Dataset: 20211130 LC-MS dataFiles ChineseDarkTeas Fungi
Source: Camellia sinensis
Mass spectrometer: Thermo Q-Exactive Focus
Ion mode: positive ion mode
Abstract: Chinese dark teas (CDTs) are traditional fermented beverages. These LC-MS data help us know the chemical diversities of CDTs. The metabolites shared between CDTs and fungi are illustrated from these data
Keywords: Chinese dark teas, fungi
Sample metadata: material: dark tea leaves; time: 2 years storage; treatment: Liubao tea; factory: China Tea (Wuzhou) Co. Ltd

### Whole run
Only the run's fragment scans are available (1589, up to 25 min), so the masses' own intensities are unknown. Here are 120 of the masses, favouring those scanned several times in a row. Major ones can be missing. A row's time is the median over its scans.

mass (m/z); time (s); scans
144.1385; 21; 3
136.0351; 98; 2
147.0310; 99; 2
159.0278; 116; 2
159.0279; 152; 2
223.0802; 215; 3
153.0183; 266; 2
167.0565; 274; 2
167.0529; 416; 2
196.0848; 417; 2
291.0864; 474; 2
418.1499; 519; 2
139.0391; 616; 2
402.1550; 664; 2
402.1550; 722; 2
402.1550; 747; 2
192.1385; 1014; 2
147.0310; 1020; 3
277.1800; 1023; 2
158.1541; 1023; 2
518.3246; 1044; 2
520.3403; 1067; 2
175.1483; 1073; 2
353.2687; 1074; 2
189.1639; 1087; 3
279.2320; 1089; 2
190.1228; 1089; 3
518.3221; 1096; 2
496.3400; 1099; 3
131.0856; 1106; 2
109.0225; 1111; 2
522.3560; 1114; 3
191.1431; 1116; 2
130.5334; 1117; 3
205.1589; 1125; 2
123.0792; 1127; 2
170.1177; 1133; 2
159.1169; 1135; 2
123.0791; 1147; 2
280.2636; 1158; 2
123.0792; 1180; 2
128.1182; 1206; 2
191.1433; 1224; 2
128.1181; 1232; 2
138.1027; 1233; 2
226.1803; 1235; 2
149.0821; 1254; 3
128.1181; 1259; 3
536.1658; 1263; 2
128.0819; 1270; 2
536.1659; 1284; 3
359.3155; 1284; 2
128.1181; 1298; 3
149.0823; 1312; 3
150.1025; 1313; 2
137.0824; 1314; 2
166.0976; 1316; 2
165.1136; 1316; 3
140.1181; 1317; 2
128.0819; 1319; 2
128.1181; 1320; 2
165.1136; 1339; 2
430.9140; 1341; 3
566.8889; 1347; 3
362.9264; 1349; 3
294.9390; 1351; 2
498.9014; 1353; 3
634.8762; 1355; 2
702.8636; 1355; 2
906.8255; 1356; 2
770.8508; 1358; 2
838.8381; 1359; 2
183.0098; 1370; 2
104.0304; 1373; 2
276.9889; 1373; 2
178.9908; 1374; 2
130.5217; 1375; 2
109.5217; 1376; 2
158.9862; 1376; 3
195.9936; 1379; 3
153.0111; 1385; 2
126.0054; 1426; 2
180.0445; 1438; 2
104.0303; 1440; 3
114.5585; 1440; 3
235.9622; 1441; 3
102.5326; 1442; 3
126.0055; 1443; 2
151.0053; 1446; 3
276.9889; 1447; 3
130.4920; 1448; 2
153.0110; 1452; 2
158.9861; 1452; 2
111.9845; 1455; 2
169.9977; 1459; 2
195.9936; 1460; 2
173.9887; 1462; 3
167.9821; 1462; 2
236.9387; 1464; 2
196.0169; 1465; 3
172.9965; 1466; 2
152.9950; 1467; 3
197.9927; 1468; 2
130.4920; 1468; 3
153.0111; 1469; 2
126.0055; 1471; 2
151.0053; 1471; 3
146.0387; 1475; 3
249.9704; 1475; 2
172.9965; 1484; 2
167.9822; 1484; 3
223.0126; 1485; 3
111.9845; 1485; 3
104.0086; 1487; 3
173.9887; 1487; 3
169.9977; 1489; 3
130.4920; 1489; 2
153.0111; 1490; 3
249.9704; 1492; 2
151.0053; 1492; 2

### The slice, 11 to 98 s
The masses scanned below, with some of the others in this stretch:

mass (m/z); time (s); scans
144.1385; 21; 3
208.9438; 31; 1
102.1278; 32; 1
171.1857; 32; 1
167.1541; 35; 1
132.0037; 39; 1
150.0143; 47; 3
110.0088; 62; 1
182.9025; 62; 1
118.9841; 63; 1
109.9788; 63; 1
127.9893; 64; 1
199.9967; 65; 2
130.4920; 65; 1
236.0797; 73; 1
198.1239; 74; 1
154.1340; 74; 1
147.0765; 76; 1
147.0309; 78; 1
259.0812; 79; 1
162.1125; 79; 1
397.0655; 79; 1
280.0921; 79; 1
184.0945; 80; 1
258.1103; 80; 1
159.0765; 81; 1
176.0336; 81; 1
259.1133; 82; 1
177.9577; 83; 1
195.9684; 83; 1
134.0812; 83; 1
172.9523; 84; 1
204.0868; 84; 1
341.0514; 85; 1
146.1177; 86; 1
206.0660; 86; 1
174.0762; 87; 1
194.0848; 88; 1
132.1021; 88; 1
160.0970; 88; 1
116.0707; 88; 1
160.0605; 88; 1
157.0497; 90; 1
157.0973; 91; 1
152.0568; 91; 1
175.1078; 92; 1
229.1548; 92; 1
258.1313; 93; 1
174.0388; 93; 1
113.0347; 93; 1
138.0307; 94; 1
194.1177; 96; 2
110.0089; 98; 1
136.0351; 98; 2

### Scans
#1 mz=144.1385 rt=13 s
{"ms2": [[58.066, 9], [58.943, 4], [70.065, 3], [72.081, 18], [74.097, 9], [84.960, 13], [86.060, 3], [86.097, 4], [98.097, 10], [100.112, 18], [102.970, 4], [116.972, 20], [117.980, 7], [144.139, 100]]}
Composition C8H18NO+; not identified further.
Fragment ions: 144.139 C8H18NO+ precursor; 100.112 C6H14N+; 98.097 C6H12N+; 86.097 C5H12N+; 86.060 C4H8NO+; 74.097 C4H12N+; 72.081 C4H10N+; 70.065 C4H8N+; 58.066 C3H8N+

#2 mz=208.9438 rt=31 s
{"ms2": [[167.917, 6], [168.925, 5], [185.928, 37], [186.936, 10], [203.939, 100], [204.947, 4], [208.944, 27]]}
Reads as inorganic or metal-containing ion.

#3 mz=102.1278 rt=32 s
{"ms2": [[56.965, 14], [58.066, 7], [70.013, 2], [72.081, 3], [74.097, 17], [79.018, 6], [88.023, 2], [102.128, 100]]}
[M+H]+ of C6H15N, probably Triethylamine, CCN(CC)CC. Class: Organonitrogen compounds.
Structure candidates for C6H15N [M+H]+, most likely first: Triethylamine, CCN(CC)CC 0.71; not listed 0.29
Fragment ions: 102.128 C6H16N+ precursor; 74.097 C4H12N+; 72.081 C4H10N+; 58.066 C3H8N+

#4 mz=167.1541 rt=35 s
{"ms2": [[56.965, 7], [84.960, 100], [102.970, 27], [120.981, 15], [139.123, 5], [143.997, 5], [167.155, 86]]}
Ion formula probably C10H19N2+. This spectrum alone may not be enough to confirm it. Much of the strong signal is not assigned to this ion.

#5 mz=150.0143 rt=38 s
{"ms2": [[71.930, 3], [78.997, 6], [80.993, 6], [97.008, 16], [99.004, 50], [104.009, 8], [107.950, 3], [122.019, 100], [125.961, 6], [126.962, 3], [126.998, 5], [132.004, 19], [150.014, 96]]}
Neutral losses: H2O to 132.004, CO to 122.019.

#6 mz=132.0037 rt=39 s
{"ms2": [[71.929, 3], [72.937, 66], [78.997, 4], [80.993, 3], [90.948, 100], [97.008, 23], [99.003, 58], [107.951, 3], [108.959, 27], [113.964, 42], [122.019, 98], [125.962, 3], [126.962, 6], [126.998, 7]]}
Reads as inorganic or metal-containing ion.

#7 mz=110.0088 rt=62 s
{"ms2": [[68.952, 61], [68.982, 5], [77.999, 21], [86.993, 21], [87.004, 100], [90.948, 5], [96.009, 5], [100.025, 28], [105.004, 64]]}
Reads as magnesium adduct ion (MgC3H4NO2+).

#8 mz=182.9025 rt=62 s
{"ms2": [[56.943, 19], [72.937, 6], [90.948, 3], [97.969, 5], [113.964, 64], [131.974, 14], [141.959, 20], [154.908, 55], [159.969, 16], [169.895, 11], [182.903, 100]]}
Reads as inorganic or metal-containing ion.

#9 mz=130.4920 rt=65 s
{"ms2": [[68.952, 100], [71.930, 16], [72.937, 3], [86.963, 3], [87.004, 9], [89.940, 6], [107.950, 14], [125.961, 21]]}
Reads as inorganic or metal-containing ion.

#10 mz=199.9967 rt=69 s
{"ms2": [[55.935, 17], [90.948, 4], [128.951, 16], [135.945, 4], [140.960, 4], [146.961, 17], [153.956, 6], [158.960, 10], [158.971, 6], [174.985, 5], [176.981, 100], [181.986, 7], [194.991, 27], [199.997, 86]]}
Reads as inorganic or metal-containing ion.

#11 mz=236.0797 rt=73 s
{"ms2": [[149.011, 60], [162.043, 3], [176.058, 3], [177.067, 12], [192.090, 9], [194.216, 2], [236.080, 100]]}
[M+K]+ of C9H15N3O2; best candidate, uncertain: Hercynine, C[N+](C)(C)C(Cc1cnc[nH]1)C(=O)[O-]. Class: Carboxylic acids and derivatives. This ion alone may not settle the call.
Fragment ions: 236.080 C9H15KN3O2+ precursor; 192.090 C8H15KN3+; 176.058 C7H11KN3+; 162.043 C6H9KN3+; 149.011 C5H6KN2O+

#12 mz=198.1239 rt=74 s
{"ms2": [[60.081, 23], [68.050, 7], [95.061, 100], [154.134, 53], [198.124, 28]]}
Appears at about the same time as scan 11, and the two masses fit one molecule, C9H15N3O2, as [M+K]+ there and [M+H]+ here. [M+H]+ of C9H15N3O2, probably Hercynine, C[N+](C)(C)C(Cc1cnc[nH]1)C(=O)[O-]. Class: Carboxylic acids and derivatives.
Structure candidates for C9H15N3O2 [M+H]+, most likely first: Hercynine, C[N+](C)(C)C(Cc1cnc[nH]1)C(=O)[O-] 0.71; not listed 0.29
Fragment ions: 198.124 C9H16N3O2+ precursor; 154.134 C8H16N3+; 95.061 C5H7N2+; 68.050 C4H6N+; 60.081 C3H10N+ protonated trimethylamine

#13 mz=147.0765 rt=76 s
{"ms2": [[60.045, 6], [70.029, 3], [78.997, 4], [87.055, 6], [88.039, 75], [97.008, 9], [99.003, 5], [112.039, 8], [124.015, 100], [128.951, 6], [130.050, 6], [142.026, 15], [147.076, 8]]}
C5H11N2O3+; most likely C5H10N2O3 as [M+H]+. No structure assigned. Much of the strong signal is not assigned to this ion.

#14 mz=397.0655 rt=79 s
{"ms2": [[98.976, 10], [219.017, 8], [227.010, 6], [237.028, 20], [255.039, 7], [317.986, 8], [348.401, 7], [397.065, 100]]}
Reads as calcium adduct ion (CaC12H21O12+). A better scan would help confirm this.

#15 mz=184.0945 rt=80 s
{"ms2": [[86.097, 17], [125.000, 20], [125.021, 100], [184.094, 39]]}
[M+Na]+ of C7H15NO3; best candidate, uncertain: Carnitine, C[N+](C)(C)CC(O)CC(=O)O.
Structure candidates for C7H16NO3 [M+Na]+, most likely first: Carnitine, C[N+](C)(C)CC(O)CC(=O)O 0.64; not listed 0.36
Fragment ions: 184.094 C7H15NNaO3+ precursor; 125.021 C4H6NaO3+; 86.097 C5H12N+

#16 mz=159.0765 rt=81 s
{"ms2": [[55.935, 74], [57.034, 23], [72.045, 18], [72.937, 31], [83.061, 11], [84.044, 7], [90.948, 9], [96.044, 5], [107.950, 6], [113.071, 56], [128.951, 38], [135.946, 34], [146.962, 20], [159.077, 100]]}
Ion formula probably C6H11N2O3+.

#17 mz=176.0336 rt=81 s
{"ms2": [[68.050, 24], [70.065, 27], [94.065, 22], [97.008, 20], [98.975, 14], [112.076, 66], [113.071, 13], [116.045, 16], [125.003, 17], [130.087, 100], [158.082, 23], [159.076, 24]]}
Small ions: 113.071 C5H9N2O+, 68.050 C4H6N+.

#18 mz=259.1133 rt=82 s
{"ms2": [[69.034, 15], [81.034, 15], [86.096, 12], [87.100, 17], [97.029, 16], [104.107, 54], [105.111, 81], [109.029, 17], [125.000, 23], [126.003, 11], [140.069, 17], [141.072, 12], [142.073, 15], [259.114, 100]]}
Composition C8H21NO6P+; not identified further. The selected precursor is its M+1 isotope peak.

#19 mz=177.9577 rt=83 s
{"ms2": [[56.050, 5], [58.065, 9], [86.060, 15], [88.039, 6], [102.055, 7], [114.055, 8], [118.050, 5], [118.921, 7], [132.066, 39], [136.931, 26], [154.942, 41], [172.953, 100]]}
Reads as inorganic or metal-containing ion. A better scan would help confirm this.

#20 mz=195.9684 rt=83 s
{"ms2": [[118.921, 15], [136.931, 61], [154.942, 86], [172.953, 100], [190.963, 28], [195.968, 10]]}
Reads as inorganic or metal-containing ion.

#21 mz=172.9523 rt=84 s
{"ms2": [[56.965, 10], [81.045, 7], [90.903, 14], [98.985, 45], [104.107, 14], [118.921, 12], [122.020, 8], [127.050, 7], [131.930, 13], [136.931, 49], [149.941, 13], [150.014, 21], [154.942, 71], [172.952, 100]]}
Reads as inorganic or metal-containing ion.

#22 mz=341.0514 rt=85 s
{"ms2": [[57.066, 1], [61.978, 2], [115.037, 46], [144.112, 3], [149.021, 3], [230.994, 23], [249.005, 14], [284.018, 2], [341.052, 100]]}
Tentatively O=S(=O)(O)CC1OC(OCC(O)CO)C(O)C(O)C1O or a related isomer (C9H18O10S, [M+Na]+). Class: Glycerolipids.
Fragment ions: 341.052 C9H18NaO10S+ precursor; 249.005 C6H10NaO7S+; 115.037 C3H8NaO3+

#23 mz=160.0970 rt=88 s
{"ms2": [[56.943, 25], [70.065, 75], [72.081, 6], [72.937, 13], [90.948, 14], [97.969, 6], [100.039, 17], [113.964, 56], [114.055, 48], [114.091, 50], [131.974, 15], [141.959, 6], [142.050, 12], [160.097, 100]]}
C7H14NO3+; most likely C7H13NO3 as [M+H]+. No structure assigned.
Structure candidates for C7H13NO3 [M+H]+, most likely first: Medicanine, O=C(O)C1CCN1CCCO 0.42; 1-(2-hydroxyethyl)pyrrolidine-2-carboxylic acid, O=C(O)C1CCCN1CCO 0.06; 1-(1-hydroxyethyl)pyrrolidine-2-carboxylic acid, CC(O)N1CCCC1C(=O)O 0.05; not listed 0.47
Fragment ions: 160.097 C7H14NO3+ precursor; 114.091 C6H12NO+; 114.055 C5H8NO2+; 100.039 C4H6NO2+; 72.081 C4H10N+; 70.065 C4H8N+

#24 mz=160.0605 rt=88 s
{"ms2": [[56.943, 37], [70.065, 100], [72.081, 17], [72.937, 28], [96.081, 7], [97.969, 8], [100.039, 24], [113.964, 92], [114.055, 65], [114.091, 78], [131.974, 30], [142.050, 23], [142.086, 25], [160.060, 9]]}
Composition C6H10NO4+; not identified further.

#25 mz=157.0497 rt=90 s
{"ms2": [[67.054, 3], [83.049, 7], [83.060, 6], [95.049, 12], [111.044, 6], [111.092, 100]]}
Composition C7H9O4+; not identified further. Much of the strong signal is not assigned to this ion.

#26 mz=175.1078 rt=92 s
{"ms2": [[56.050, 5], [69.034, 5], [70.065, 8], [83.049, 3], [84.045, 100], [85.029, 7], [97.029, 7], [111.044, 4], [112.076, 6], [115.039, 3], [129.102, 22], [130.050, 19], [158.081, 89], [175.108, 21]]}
[M+H]+ of C7H14N2O3, probably Theanine, CCNC(=O)CCC(N)C(=O)O. Class: Carboxylic acids and derivatives.
Structure candidates for C7H14N2O3 [M+H]+, most likely first: Theanine, CCNC(=O)CCC(N)C(=O)O 0.88; not listed 0.12
Fragment ions: 175.108 C7H15N2O3+ precursor; 158.081 C7H12NO3+; 130.050 C5H8NO3+; 129.102 C6H13N2O+; 112.076 C6H10NO+; 97.029 C5H5O2+; 85.029 C4H5O2+; 84.045 C4H6NO+; 70.065 C4H8N+; 69.034 C4H5O+; 56.050 C3H6N+

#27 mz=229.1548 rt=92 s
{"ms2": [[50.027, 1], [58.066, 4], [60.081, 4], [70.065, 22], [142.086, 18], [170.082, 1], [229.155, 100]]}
Tentatively Tmap, CC(C(=O)N1CCCC1C(=O)[O-])[N+](C)(C)C or a related isomer (C11H21N2O3, [M]+). Class: Carboxylic acids and derivatives.
Structure candidates for C11H20N2O3 [M]+, most likely first: Tmap, CC(C(=O)N1CCCC1C(=O)[O-])[N+](C)(C)C 0.45; not listed 0.55
Fragment ions: 229.155 C11H21N2O3+ precursor; 170.082 C8H12NO3+; 142.086 C7H12NO2+; 70.065 C4H8N+; 60.081 C3H10N+; 58.066 C3H8N+

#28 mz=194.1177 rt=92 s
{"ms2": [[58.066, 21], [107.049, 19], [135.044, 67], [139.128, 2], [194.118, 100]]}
Tentatively (4-carboxyphenyl)methyl-trimethylazanium, C[N+](C)(C)Cc1ccc(C(=O)O)cc1 or a related isomer (C11H16NO2, [M]+).
Structure candidates for C11H16NO2 [M]+, most likely first: (4-carboxyphenyl)methyl-trimethylazanium, C[N+](C)(C)Cc1ccc(C(=O)O)cc1 0.35; (3-carboxyphenyl)methyl-trimethylazanium, C[N+](C)(C)Cc1cccc(C(=O)O)c1 0.06; not listed 0.59
Fragment ions: 194.118 C11H16NO2+ precursor; 135.044 C8H7O2+; 107.049 C7H7O+; 58.066 C3H8N+

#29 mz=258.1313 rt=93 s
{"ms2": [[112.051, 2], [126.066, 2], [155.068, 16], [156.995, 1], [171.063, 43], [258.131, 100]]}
Composition C10H21NNaO5+; not identified further. A better scan would help confirm this.
Fragment ions: 258.131 C10H21NNaO5+ precursor; 171.063 C6H12NaO4+; 155.068 C6H12NaO3+

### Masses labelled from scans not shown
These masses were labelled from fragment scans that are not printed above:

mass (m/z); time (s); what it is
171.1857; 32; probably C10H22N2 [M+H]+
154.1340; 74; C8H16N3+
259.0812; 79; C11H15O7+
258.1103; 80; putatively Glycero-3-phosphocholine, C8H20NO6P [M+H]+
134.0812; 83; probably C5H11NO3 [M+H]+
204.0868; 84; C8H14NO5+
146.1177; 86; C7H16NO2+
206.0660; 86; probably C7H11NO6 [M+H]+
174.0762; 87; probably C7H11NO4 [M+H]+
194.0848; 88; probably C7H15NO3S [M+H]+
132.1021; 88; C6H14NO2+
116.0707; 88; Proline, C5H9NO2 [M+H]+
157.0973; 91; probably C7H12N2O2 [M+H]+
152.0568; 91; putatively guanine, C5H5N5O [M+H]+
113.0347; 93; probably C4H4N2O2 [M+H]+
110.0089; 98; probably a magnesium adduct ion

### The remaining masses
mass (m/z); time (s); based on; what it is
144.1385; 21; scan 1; C8H18NO+
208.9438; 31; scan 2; probably an inorganic or metal-containing ion
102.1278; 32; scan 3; likely Triethylamine, C6H15N [M+H]+, usually a lab contaminant
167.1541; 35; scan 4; tentatively C10H19N2+ (the spectrum may be mixed)
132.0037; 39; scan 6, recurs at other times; probably an inorganic or metal-containing ion (perhaps background, or a peak's tail)
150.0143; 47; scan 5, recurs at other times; unknown (perhaps background, or a peak's tail)
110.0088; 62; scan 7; probably a magnesium adduct ion
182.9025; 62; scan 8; probably an inorganic or metal-containing ion
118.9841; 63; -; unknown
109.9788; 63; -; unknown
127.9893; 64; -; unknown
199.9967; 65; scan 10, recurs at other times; probably an inorganic or metal-containing ion (perhaps background, or a peak's tail)
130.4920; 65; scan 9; probably an inorganic or metal-containing ion
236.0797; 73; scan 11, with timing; probably [M+K]+ of the molecule that gives 198.1239 (likely Hercynine)
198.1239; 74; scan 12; likely Hercynine, C9H15N3O2 [M+H]+
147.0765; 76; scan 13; probably C5H10N2O3 [M+H]+ (the spectrum may be mixed)
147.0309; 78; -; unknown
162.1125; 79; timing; probably [M+H]+ of the molecule that gives 184.0945 (tentatively Carnitine)
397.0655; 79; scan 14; probably a calcium adduct ion
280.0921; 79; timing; probably [M+Na]+ of the molecule that gives 258.1103 (putatively Glycero-3-phosphocholine)
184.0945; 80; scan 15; tentatively Carnitine, C7H15NO3 [M+Na]+
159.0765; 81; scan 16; tentatively C6H11N2O3+
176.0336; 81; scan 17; unknown
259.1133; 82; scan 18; perhaps an isotope peak of C8H21NO6P+
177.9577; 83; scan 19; probably an inorganic or metal-containing ion
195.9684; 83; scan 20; probably an inorganic or metal-containing ion
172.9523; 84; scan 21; probably an inorganic or metal-containing ion
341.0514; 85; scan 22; tentatively O=S(=O)(O)CC1OC(OCC(O)CO)C(O)C(O)C1O or an isomer, C9H18O10S [M+Na]+
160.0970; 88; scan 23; probably C7H13NO3 [M+H]+
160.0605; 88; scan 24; probably C6H10NO4+
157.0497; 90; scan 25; probably C7H9O4+ (the spectrum may be mixed)
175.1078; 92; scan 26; likely Theanine, C7H14N2O3 [M+H]+
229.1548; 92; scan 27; tentatively Tmap or an isomer, C11H21N2O3 [M]+
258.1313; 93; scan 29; probably C10H21NNaO5+
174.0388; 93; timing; probably [M+Na]+ of the molecule that gives 152.0568 (putatively guanine)
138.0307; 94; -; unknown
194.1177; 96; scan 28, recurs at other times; tentatively (4-carboxyphenyl)methyl-trimethylazanium or an isomer, C11H16NO2 [M]+, usually a lab contaminant (perhaps background, or a peak's tail)
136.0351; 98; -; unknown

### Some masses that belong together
- At 74 s, 2 masses probably come from one molecule, likely Hercynine (C9H15N3O2): 198.1239 [M+H]+ and 236.0797 [M+K]+.
- At 80 s, 2 masses probably come from one molecule, tentatively Carnitine (C7H15NO3): 184.0945 [M+Na]+ and 162.1125 [M+H]+.
- At 80 s, 2 masses probably come from one molecule, putatively Glycero-3-phosphocholine (C8H20NO6P): 258.1103 [M+H]+ and 280.0921 [M+Na]+.
- At 91 s, 2 masses probably come from one molecule, putatively guanine (C5H5N5O): 152.0568 [M+H]+ and 174.0388 [M+Na]+.